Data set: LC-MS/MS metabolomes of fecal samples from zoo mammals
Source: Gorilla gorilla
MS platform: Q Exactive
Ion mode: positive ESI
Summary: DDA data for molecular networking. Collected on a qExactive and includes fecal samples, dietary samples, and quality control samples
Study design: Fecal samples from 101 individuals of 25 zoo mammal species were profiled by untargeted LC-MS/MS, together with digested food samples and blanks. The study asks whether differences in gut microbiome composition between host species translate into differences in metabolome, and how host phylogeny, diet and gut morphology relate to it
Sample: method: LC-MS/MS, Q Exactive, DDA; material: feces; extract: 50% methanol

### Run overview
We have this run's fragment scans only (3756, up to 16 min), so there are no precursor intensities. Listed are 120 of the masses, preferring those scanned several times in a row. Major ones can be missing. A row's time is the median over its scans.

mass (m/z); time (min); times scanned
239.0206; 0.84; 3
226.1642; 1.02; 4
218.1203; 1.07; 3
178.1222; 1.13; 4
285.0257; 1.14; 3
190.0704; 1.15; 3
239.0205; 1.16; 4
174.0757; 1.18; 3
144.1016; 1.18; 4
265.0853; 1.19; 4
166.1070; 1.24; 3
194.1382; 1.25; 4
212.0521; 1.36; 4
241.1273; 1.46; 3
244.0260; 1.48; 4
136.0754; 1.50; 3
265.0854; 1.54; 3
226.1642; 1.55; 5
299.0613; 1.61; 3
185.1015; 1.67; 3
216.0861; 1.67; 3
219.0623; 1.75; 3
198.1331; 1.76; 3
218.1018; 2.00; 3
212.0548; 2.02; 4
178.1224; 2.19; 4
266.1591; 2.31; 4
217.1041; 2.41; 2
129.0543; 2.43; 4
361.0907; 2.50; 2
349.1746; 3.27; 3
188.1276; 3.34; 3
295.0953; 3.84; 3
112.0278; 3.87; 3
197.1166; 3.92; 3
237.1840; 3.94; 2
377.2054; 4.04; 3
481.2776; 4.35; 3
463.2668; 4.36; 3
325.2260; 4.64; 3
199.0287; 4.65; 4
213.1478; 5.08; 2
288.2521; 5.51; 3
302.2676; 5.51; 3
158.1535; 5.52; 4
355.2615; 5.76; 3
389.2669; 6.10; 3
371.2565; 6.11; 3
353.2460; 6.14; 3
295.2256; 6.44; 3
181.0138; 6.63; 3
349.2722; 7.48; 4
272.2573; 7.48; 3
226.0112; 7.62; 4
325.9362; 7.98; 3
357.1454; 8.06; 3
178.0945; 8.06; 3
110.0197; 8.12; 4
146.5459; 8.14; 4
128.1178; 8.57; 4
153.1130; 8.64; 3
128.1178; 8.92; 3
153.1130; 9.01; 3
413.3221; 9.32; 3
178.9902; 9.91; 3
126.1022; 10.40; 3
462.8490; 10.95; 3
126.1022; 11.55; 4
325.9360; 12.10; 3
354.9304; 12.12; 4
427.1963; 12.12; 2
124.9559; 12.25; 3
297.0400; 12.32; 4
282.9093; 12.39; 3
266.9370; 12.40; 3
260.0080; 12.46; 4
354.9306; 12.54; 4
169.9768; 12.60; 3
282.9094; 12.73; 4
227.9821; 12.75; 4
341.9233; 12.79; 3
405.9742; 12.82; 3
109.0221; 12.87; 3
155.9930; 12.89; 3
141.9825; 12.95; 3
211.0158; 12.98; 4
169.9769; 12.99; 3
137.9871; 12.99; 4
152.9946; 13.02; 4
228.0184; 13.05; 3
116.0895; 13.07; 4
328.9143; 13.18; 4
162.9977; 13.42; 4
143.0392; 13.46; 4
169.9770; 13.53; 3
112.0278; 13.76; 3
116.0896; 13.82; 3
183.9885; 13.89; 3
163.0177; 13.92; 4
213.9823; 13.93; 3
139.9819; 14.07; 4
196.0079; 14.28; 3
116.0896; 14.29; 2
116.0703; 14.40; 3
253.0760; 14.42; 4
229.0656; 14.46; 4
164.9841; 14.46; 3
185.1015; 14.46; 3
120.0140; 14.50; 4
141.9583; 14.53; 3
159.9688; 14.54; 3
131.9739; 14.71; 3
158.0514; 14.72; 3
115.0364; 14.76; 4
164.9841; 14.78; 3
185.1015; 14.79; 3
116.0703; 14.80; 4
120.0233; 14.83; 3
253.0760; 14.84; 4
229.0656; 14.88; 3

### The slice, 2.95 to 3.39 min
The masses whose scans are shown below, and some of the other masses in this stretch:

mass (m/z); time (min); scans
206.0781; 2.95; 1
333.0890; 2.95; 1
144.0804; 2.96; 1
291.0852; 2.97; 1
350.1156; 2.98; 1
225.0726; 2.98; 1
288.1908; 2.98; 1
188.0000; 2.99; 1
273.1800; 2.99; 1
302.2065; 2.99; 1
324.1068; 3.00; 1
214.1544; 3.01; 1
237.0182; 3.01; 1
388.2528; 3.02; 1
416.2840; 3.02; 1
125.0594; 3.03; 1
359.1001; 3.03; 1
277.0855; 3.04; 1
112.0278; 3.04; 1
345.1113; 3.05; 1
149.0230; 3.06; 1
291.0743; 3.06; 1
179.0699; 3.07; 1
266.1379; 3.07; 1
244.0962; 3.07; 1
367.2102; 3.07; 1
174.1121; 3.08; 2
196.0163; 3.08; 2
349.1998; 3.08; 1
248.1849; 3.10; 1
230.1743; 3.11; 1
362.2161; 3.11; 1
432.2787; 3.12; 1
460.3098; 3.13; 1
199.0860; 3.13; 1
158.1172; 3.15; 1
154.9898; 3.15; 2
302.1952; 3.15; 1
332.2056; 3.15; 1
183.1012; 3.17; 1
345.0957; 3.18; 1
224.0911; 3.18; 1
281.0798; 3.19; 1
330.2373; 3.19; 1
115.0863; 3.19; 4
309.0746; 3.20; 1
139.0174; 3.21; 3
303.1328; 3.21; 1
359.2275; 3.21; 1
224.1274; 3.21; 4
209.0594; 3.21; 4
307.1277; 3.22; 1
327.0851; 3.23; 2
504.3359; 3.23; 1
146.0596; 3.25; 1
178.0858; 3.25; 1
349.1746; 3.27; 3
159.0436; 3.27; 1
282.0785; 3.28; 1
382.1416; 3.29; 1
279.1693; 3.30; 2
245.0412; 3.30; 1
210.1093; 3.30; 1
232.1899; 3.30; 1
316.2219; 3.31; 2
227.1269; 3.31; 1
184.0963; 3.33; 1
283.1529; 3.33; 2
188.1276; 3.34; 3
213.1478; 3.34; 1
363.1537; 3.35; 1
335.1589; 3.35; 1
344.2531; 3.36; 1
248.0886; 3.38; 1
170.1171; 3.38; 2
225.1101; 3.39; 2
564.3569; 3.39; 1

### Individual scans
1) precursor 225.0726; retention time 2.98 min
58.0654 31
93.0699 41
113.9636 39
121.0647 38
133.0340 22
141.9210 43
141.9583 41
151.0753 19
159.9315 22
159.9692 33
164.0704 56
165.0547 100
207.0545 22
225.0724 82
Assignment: Small ions: 93.0699 C7H9+. Formula: undetermined. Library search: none.

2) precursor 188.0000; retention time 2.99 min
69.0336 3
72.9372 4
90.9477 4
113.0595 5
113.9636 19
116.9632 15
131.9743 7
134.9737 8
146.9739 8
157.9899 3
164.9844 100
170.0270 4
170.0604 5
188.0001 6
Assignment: Reads as inorganic or metal-containing ion. Estimated probability 0.80.

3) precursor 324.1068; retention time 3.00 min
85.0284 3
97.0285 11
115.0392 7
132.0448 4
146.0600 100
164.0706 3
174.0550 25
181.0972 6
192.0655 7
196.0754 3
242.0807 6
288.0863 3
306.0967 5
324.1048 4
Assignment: The ion is C15H18NO7+. Estimated probability 1.00.
Fragment ions: 97.0285 C5H5O2+; 115.0392 C5H7O3+; 132.0448 C8H6NO+; 146.0600 C9H8NO+; 174.0550 C10H8NO2+; 192.0655 C10H10NO3+; 242.0807 C14H12NO3+; 306.0967 C15H16NO6+ loss of H2O; 324.1048 C15H18NO7+ precursor

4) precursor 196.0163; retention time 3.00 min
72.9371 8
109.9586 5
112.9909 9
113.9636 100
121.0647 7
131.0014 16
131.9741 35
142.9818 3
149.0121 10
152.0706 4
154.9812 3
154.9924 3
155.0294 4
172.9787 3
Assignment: Reads as inorganic or metal-containing ion. Estimated probability 0.80.

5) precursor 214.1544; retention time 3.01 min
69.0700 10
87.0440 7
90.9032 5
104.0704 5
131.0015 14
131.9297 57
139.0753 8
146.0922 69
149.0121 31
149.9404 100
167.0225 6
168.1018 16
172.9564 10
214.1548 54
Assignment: Ion formula probably C10H20N3O2+. Another ion of the same compound would help confirm this. Some main peaks are unassigned, so the spectrum may be mixed.

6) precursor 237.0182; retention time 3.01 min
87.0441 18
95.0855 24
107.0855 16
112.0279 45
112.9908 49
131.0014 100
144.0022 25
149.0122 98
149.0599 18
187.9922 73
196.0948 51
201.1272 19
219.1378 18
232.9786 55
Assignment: Small ions: 87.0441 C4H7O2+. Formula: undetermined. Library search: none.

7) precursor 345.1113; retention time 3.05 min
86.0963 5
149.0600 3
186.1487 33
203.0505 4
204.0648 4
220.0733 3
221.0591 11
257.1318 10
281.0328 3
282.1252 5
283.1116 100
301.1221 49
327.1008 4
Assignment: Ion formula probably C22H17O4+. Estimated probability 0.58.
Fragment ions: 221.0591 C15H9O2+; 257.1318 C20H17+ loss of C2O4; 283.1116 C21H15O+ loss of CH2O3; 301.1221 C21H17O2+ loss of CO2

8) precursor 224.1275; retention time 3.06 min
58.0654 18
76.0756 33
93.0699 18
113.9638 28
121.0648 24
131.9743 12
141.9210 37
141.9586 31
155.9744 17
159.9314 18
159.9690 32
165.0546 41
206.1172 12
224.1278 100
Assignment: The ion is C12H18NO3+. This scan alone may not settle the call.

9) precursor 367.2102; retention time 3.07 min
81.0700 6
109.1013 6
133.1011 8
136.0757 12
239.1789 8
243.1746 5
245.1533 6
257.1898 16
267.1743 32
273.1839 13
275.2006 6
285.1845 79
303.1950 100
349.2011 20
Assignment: The ion is C20H31O6+. Estimated probability 1.00.
Fragment ions: 81.0700 C6H9+; 109.1013 C8H13+; 133.1011 C10H13+; 239.1789 C18H23+; 243.1746 C17H23O+; 245.1533 C16H21O2+; 257.1898 C18H25O+; 267.1743 C19H23O+; 273.1839 C18H25O2+ loss of C2H6O4; 275.2006 C18H27O2+ loss of C2H4O4; 285.1845 C19H25O2+; 303.1950 C19H27O3+ loss of CH2O2 + H2O; 349.2011 C20H29O5+ loss of H2O

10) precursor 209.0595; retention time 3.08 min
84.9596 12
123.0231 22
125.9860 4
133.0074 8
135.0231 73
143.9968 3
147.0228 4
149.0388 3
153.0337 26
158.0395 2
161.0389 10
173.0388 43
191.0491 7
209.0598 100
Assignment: Reads as calcium adduct ion (CaC8H13N2O2+). This scan alone may not settle the call. Estimated probability 0.81.

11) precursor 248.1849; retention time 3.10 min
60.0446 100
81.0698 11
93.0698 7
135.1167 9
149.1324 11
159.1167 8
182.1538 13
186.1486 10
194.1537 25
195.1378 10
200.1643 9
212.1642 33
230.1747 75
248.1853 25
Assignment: Tentatively the lipid SPB 12:1;O4 (C12H25NO4, [M+H]+). Estimated probability 0.56.
Fragment ions: 60.0446 C2H6NO+; 81.0698 C6H9+; 93.0698 C7H9+; 135.1167 C10H15+; 149.1324 C11H17+; 159.1167 C12H15+; 182.1538 C11H20NO+; 186.1486 C10H20NO2+ loss of C2H6O2; 194.1537 C12H20NO+ loss of 3 H2O; 195.1378 C12H19O2+ loss of 2 H2O + NH3; 200.1643 C11H22NO2+ loss of CH4O2; 212.1642 C12H22NO2+ loss of 2 H2O; 230.1747 C12H24NO3+ loss of H2O; 248.1853 C12H26NO4+ precursor

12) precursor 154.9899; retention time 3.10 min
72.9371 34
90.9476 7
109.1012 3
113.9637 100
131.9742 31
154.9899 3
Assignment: Reads as inorganic or metal-containing ion. Estimated probability 0.80.

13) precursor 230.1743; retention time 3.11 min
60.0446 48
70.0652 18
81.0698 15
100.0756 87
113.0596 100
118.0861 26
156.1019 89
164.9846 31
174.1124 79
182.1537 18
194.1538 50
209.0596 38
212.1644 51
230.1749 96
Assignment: Appears at about the same time as scan 11, and the two masses fit one molecule, C12H25NO4, as [M+H]+ there and [M+H-H2O]+ here. That would make the ion C12H24NO3+.
Fragment ions: 60.0446 C2H6NO+; 70.0652 C4H8N+; 81.0698 C6H9+; 100.0756 C5H10NO+; 113.0596 C6H9O2+; 118.0861 C5H12NO2+; 156.1019 C8H14NO2+ loss of C4H10O; 174.1124 C8H16NO3+ loss of C4H8; 182.1537 C11H20NO+ loss of CH4O2; 194.1538 C12H20NO+ loss of 2 H2O; 212.1644 C12H22NO2+ loss of H2O; 230.1749 C12H24NO3+ precursor

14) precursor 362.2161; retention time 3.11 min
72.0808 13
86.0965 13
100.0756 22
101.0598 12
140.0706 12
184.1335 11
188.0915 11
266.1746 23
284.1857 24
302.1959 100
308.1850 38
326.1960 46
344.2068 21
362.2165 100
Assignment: C17H32NO7+; most likely C17H31NO7 as [M+H]+. No structure assigned. Estimated probability 0.95.
Fragment ions: 72.0808 C4H10N+; 86.0965 C5H12N+; 100.0756 C5H10NO+; 101.0598 C5H9O2+; 140.0706 C7H10NO2+; 184.1335 C10H18NO2+; 188.0915 C8H14NO4+; 266.1746 C15H24NO3+; 284.1857 C15H26NO4+ loss of C2H6O3; 302.1959 C15H28NO5+ loss of C2H4O2; 308.1850 C17H26NO4+ loss of 3 H2O; 326.1960 C17H28NO5+ loss of 2 H2O; 344.2068 C17H30NO6+ loss of H2O; 362.2165 C17H32NO7+ precursor

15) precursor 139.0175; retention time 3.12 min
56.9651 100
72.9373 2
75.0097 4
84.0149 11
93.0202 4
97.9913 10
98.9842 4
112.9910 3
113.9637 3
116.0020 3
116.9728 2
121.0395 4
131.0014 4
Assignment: Reads as calcium adduct ion (CaC4H7N2O+). Estimated probability 0.92.

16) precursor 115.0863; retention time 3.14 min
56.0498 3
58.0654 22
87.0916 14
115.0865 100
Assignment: Tentatively 1,3-Dimethyl-2-imidazolidinone, CN1CCN(C)C1=O (C5H10N2O, [M+H]+). Estimated probability 0.68.
Fragment ions: 56.0498 C3H6N+ loss of C2H5NO; 58.0654 C3H8N+ loss of C2H3NO; 87.0916 C4H11N2+ loss of CO; 115.0865 C5H11N2O+ precursor
Ranked candidates for C5H10N2O [M+H]+: 1,3-Dimethyl-2-imidazolidinone, CN1CCN(C)C1=O 68%; 1-methylpiperazin-2-one, CN1CCNCC1=O 7%; not listed 25%

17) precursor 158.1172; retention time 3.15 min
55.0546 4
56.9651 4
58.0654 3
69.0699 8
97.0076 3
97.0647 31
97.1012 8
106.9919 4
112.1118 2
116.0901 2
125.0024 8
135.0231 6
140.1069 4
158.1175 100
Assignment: The ion is C8H16NO2+. Estimated probability 1.00.
Fragment ions: 55.0546 C4H7+; 58.0654 C3H8N+; 69.0699 C5H9+ loss of C3H7NO2; 97.0647 C6H9O+ loss of C2H7NO; 97.1012 C7H13+ loss of CH3NO2; 112.1118 C7H14N+ loss of CH2O2; 140.1069 C8H14NO+ loss of H2O; 158.1175 C8H16NO2+ precursor

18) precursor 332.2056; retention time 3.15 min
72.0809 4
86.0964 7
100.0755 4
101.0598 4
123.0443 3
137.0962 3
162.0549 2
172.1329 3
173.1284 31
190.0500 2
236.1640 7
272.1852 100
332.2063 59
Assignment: C16H30NO6+; most likely C16H29NO6 as [M+H]+. No structure assigned. Estimated probability 0.74.
Fragment ions: 86.0964 C5H12N+; 101.0598 C5H9O2+; 236.1640 C14H22NO2+; 272.1852 C14H26NO4+ loss of C2H4O2; 332.2063 C16H30NO6+ precursor

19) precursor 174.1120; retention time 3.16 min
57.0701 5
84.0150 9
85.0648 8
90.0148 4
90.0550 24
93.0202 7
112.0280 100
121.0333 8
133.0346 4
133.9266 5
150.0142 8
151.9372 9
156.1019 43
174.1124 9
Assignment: C8H16NO3+; most likely C8H15NO3 as [M+H]+. No structure assigned. Some main peaks are unassigned, so the spectrum may be mixed.

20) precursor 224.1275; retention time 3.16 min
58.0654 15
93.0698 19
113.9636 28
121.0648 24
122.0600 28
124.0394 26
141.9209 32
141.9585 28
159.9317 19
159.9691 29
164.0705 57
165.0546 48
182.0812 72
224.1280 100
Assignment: Ion formula probably C12H18NO3+. Estimated probability 0.78.
Fragment ions: 58.0654 C3H8N+; 93.0698 C7H9+; 121.0648 C8H9O+; 122.0600 C7H8NO+; 124.0394 C6H6NO2+; 164.0705 C9H10NO2+ loss of C3H8O; 165.0546 C9H9O3+ loss of C3H9N; 182.0812 C9H12NO3+ loss of C3H6; 224.1280 C12H18NO3+ precursor

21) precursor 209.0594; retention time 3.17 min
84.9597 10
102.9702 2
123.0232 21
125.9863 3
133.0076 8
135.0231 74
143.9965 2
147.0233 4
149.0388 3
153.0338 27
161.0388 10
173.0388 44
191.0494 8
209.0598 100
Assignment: Reads as calcium adduct ion (CaC8H13N2O2+). This scan alone may not settle the call. Estimated probability 0.81.

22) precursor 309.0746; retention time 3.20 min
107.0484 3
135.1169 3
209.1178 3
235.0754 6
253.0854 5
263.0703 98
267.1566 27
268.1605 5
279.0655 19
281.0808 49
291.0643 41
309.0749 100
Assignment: The ion is C18H13O5+. Estimated probability 1.00.
Fragment ions: 235.0754 C16H11O2+ loss of C2H2O3; 253.0854 C16H13O3+ loss of C2O2; 263.0703 C17H11O3+ loss of CH2O2; 279.0655 C17H11O4+ loss of CH2O; 281.0808 C17H13O4+ loss of CO; 291.0643 C18H11O4+ loss of H2O; 309.0749 C18H13O5+ precursor

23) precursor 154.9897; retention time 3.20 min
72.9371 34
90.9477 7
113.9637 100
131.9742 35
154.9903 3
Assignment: Reads as inorganic or metal-containing ion. Estimated probability 0.80.

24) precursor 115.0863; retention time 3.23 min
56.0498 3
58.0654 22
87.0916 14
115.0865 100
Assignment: Tentatively 1,3-Dimethyl-2-imidazolidinone, CN1CCN(C)C1=O (C5H10N2O, [M+H]+). Estimated probability 0.68.
Fragment ions: 56.0498 C3H6N+ loss of C2H5NO; 58.0654 C3H8N+ loss of C2H3NO; 87.0916 C4H11N2+ loss of CO; 115.0865 C5H11N2O+ precursor
Ranked candidates for C5H10N2O [M+H]+: 1,3-Dimethyl-2-imidazolidinone, CN1CCN(C)C1=O 68%; 1-methylpiperazin-2-one, CN1CCNCC1=O 7%; not listed 25%

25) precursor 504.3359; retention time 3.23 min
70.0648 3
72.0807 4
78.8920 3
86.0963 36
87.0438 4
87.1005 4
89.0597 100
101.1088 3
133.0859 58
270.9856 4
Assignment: The ion is C22H50NO11+. Estimated probability 0.97. Class: Organooxygen compounds.
Fragment ions: 89.0597 C4H9O2+; 133.0859 C6H13O3+

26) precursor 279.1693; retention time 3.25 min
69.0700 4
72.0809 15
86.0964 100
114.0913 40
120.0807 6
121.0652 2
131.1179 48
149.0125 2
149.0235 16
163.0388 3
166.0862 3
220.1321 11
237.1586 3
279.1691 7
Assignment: C15H23N2O3+; most likely C15H22N2O3 as [M+H]+. No structure assigned. Estimated probability 0.95. Class: Phenols.
Fragment ions: 72.0809 C4H10N+; 86.0964 C5H12N+; 114.0913 C6H12NO+; 120.0807 C8H10N+; 131.1179 C6H15N2O+; 149.0235 C8H5O3+; 220.1321 C13H18NO2+ loss of C2H5NO; 279.1691 C15H23N2O3+ precursor
Ranked candidates for C15H22N2O3 [M+H]+: CC(=O)NCCCCNC(=O)CCc1ccccc1O (in silico) 13%; CC(=O)NCCCCNC(=O)CCc1ccc(O)cc1 (in silico) 3%; not listed 84%

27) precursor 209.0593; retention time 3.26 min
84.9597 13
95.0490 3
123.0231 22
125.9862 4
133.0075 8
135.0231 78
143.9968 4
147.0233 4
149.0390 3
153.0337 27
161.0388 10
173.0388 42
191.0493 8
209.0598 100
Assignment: Reads as calcium adduct ion (CaC8H13N2O2+). This scan alone may not settle the call. Estimated probability 0.81.

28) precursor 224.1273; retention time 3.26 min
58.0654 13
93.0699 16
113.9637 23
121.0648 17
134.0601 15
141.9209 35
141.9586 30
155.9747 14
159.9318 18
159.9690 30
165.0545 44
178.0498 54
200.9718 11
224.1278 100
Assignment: Ion formula probably C12H18NO3+. Some main peaks are unassigned, so the spectrum may be mixed.

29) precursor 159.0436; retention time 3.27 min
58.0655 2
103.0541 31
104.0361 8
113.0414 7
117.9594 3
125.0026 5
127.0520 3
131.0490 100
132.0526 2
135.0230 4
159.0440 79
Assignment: The ion is C10H7O2+. Estimated probability 0.96.
Fragment ions: 103.0541 C8H7+ loss of C2O2; 131.0490 C9H7O+ loss of CO; 159.0440 C10H7O2+ precursor

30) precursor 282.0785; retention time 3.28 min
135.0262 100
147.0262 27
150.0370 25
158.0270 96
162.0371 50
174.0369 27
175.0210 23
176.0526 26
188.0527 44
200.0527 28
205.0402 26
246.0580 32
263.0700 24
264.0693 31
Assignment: The ion is C13H16NO4S+. Estimated probability 0.97.
Fragment ions: 135.0262 C8H7S+; 147.0262 C9H7S+; 150.0370 C8H8NS+; 158.0270 C6H8NO2S+; 162.0371 C9H8NS+; 174.0369 C10H8NS+; 175.0210 C10H7OS+; 176.0526 C10H10NS+; 188.0527 C11H10NS+ loss of C2H6O4; 200.0527 C12H10NS+; 246.0580 C13H12NO2S+ loss of 2 H2O; 264.0693 C13H14NO3S+ loss of H2O

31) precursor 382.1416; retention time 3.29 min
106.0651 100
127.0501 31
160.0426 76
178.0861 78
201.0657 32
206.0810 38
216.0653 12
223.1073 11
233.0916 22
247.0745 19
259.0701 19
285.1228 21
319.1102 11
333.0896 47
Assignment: C17H24N3O5S+; most likely C17H23N3O5S as [M+H]+. No structure assigned. Estimated probability 0.81. Class: Carboxylic acids and derivatives.
Fragment ions: 106.0651 C7H8N+; 127.0501 C5H7N2O2+; 160.0426 C6H10NO2S+; 178.0861 C10H12NO2+; 201.0657 C11H9N2O2+; 206.0810 C11H12NO3+; 223.1073 C11H15N2O3+; 233.0916 C12H13N2O3+; 247.0745 C9H15N2O4S+; 285.1228 C16H17N2O3+; 319.1102 C16H19N2O3S+ loss of CH5NO2; 333.0896 C16H17N2O4S+
Ranked candidates for C17H23N3O5S [M+H]+: COC(=O)C(NC(=O)C(N)c1ccccc1)C1NC(C(=O)O)C(C)(C)S1 (in silico) 14%; not listed 86%

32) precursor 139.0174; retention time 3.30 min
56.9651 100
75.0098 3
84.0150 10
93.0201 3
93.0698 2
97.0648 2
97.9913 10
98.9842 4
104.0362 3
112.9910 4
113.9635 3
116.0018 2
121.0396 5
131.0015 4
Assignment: Reads as calcium adduct ion (CaC4H7N2O+). Estimated probability 0.92.

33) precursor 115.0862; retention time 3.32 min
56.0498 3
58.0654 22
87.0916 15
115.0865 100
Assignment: Tentatively 1,3-Dimethyl-2-imidazolidinone, CN1CCN(C)C1=O (C5H10N2O, [M+H]+). Estimated probability 0.68.
Fragment ions: 56.0498 C3H6N+ loss of C2H5NO; 58.0654 C3H8N+ loss of C2H3NO; 87.0916 C4H11N2+ loss of CO; 115.0865 C5H11N2O+ precursor
Ranked candidates for C5H10N2O [M+H]+: 1,3-Dimethyl-2-imidazolidinone, CN1CCN(C)C1=O 68%; 1-methylpiperazin-2-one, CN1CCNCC1=O 7%; not listed 25%

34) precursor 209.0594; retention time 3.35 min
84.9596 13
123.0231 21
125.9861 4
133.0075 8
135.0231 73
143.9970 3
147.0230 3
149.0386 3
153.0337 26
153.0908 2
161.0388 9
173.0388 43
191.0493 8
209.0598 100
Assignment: Losses from the precursor: H2O to 191.0493, 2 H2O to 173.0388. Formula candidates: C14H9O2+ 0.89. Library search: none.

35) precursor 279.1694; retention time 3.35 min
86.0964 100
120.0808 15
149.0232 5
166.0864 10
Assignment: [M+H]+ of C15H22N2O3; a weak lead is H-Leu-Phe-OH, CC(C)CC(N)C(=O)NC(Cc1ccccc1)C(=O)O or something close to it. Estimated probability 0.53. Class: Carboxylic acids and derivatives.
Fragment ions: 86.0964 C5H12N+; 120.0808 C8H10N+; 149.0232 C8H5O3+; 166.0864 C9H12NO2+

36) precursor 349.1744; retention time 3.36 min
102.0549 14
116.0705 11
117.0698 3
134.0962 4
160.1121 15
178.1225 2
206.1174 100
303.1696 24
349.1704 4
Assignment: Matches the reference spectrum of Enalaprilat. Formula C18H24N2O5, ion [M+H]+, structure CC(NC(CCc1ccccc1)C(=O)O)C(=O)N1CCCC1C(=O)O. The spectrum does not separate it from CC(NC(CCc1ccccc1)C(=O)O)C(=O)C1CCCN1C(=O)O. Belongs to Organic acids and derivatives / Carboxylic acids and derivatives.
Fragment ions: 102.0549 C4H8NO2+; 116.0705 C5H10NO2+; 117.0698 C9H9+; 134.0962 C9H12N+; 160.1121 C11H14N+; 178.1225 C11H16NO+; 206.1174 C12H16NO2+; 303.1696 C17H23N2O3+ loss of CH2O2

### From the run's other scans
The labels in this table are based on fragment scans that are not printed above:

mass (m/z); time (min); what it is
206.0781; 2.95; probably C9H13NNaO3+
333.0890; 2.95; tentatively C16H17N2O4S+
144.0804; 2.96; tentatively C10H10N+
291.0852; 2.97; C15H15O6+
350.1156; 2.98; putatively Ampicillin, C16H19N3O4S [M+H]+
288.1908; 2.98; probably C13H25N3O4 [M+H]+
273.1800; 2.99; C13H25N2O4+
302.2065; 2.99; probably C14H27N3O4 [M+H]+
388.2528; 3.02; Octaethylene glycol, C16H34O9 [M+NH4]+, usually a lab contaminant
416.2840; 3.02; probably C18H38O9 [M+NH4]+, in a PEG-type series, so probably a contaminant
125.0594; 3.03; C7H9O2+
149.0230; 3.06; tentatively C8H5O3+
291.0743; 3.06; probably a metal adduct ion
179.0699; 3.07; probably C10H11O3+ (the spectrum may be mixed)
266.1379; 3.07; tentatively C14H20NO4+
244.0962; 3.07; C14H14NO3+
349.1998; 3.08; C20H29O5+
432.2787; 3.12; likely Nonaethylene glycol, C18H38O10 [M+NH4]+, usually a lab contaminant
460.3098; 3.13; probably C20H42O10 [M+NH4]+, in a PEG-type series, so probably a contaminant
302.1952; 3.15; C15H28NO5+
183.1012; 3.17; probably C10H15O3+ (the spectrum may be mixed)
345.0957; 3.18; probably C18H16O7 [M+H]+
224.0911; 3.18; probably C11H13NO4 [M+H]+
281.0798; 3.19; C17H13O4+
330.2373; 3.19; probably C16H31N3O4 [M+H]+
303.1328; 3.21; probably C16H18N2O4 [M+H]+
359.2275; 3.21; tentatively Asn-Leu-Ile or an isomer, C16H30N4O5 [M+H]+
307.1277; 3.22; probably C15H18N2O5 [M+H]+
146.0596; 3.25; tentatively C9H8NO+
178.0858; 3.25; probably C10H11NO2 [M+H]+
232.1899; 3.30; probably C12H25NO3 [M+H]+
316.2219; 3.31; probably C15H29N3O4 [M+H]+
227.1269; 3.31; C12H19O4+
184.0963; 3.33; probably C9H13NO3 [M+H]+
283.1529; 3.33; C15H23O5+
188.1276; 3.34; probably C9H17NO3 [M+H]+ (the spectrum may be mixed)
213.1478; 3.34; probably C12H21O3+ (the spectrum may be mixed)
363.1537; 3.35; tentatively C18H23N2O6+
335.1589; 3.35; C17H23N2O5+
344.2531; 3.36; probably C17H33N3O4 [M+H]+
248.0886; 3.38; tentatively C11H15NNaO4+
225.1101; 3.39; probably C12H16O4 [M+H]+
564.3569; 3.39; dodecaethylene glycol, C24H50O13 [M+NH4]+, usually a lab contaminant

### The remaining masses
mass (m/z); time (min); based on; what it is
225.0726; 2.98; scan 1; not assigned
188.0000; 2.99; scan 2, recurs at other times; probably an inorganic or metal-containing ion (perhaps background, or a peak's tail)
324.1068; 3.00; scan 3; C15H18NO7+
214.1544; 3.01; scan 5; tentatively C10H20N3O2+ (the spectrum may be mixed)
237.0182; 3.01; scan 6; not assigned
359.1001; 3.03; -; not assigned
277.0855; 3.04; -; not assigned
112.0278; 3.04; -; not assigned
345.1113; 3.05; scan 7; tentatively C22H17O4+
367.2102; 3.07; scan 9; C20H31O6+
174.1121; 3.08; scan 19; probably C8H15NO3 [M+H]+ (the spectrum may be mixed)
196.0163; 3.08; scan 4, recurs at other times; probably an inorganic or metal-containing ion (perhaps background, or a peak's tail)
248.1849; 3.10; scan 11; tentatively SPB 12:1;O4, C12H25NO4 [M+H]+
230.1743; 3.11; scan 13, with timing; probably [M+H-H2O]+ of the molecule that gives 248.1849 (tentatively SPB 12:1;O4)
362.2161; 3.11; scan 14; probably C17H31NO7 [M+H]+
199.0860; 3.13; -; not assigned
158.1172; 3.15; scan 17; C8H16NO2+
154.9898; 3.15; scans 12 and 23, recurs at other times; probably an inorganic or metal-containing ion (perhaps background, or a peak's tail)
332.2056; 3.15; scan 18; probably C16H29NO6 [M+H]+
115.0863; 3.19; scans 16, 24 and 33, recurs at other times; tentatively 1,3-Dimethyl-2-imidazolidinone, C5H10N2O [M+H]+ (perhaps background, or a peak's tail)
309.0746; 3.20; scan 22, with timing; probably [M+H-2H2O]+ of the molecule that gives 345.0957 (C18H16O7)
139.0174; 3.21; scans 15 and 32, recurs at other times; probably a calcium adduct ion (perhaps background, or a peak's tail)
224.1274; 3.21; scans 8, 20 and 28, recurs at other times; probably C12H18NO3+ (perhaps background, or a peak's tail)
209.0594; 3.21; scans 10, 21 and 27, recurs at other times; probably a calcium adduct ion (perhaps background, or a peak's tail)
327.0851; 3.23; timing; probably [M+H-H2O]+ of the molecule that gives 345.0957 (C18H16O7)
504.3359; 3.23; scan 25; C22H50NO11+, in a PEG-type series, so probably a contaminant
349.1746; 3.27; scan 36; putatively Enalaprilat or an isomer, C18H24N2O5 [M+H]+
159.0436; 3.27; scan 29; C10H7O2+
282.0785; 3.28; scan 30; C13H16NO4S+
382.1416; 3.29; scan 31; probably C17H23N3O5S [M+H]+
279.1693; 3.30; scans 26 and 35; tentatively H-Leu-Phe-OH or an isomer, C15H22N2O3 [M+H]+
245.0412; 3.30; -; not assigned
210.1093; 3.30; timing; probably [M+Na]+ of the molecule that gives 188.1276 (C9H17NO3)
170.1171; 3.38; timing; probably [M+H-H2O]+ of the molecule that gives 188.1276 (C9H17NO3)

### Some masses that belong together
- At 3.10 min, 2 masses probably come from one molecule, tentatively SPB 12:1;O4 (C12H25NO4): 248.1849 [M+H]+ and 230.1743 [M+H-H2O]+.
- At 3.18 min, 3 masses probably come from one molecule, C18H16O7: 345.0957 [M+H]+, 327.0851 [M+H-H2O]+ and 309.0746 [M+H-2H2O]+.
- At 3.34 min, 3 masses probably come from one molecule, C9H17NO3: 188.1276 [M+H]+, 210.1093 [M+Na]+ and 170.1171 [M+H-H2O]+.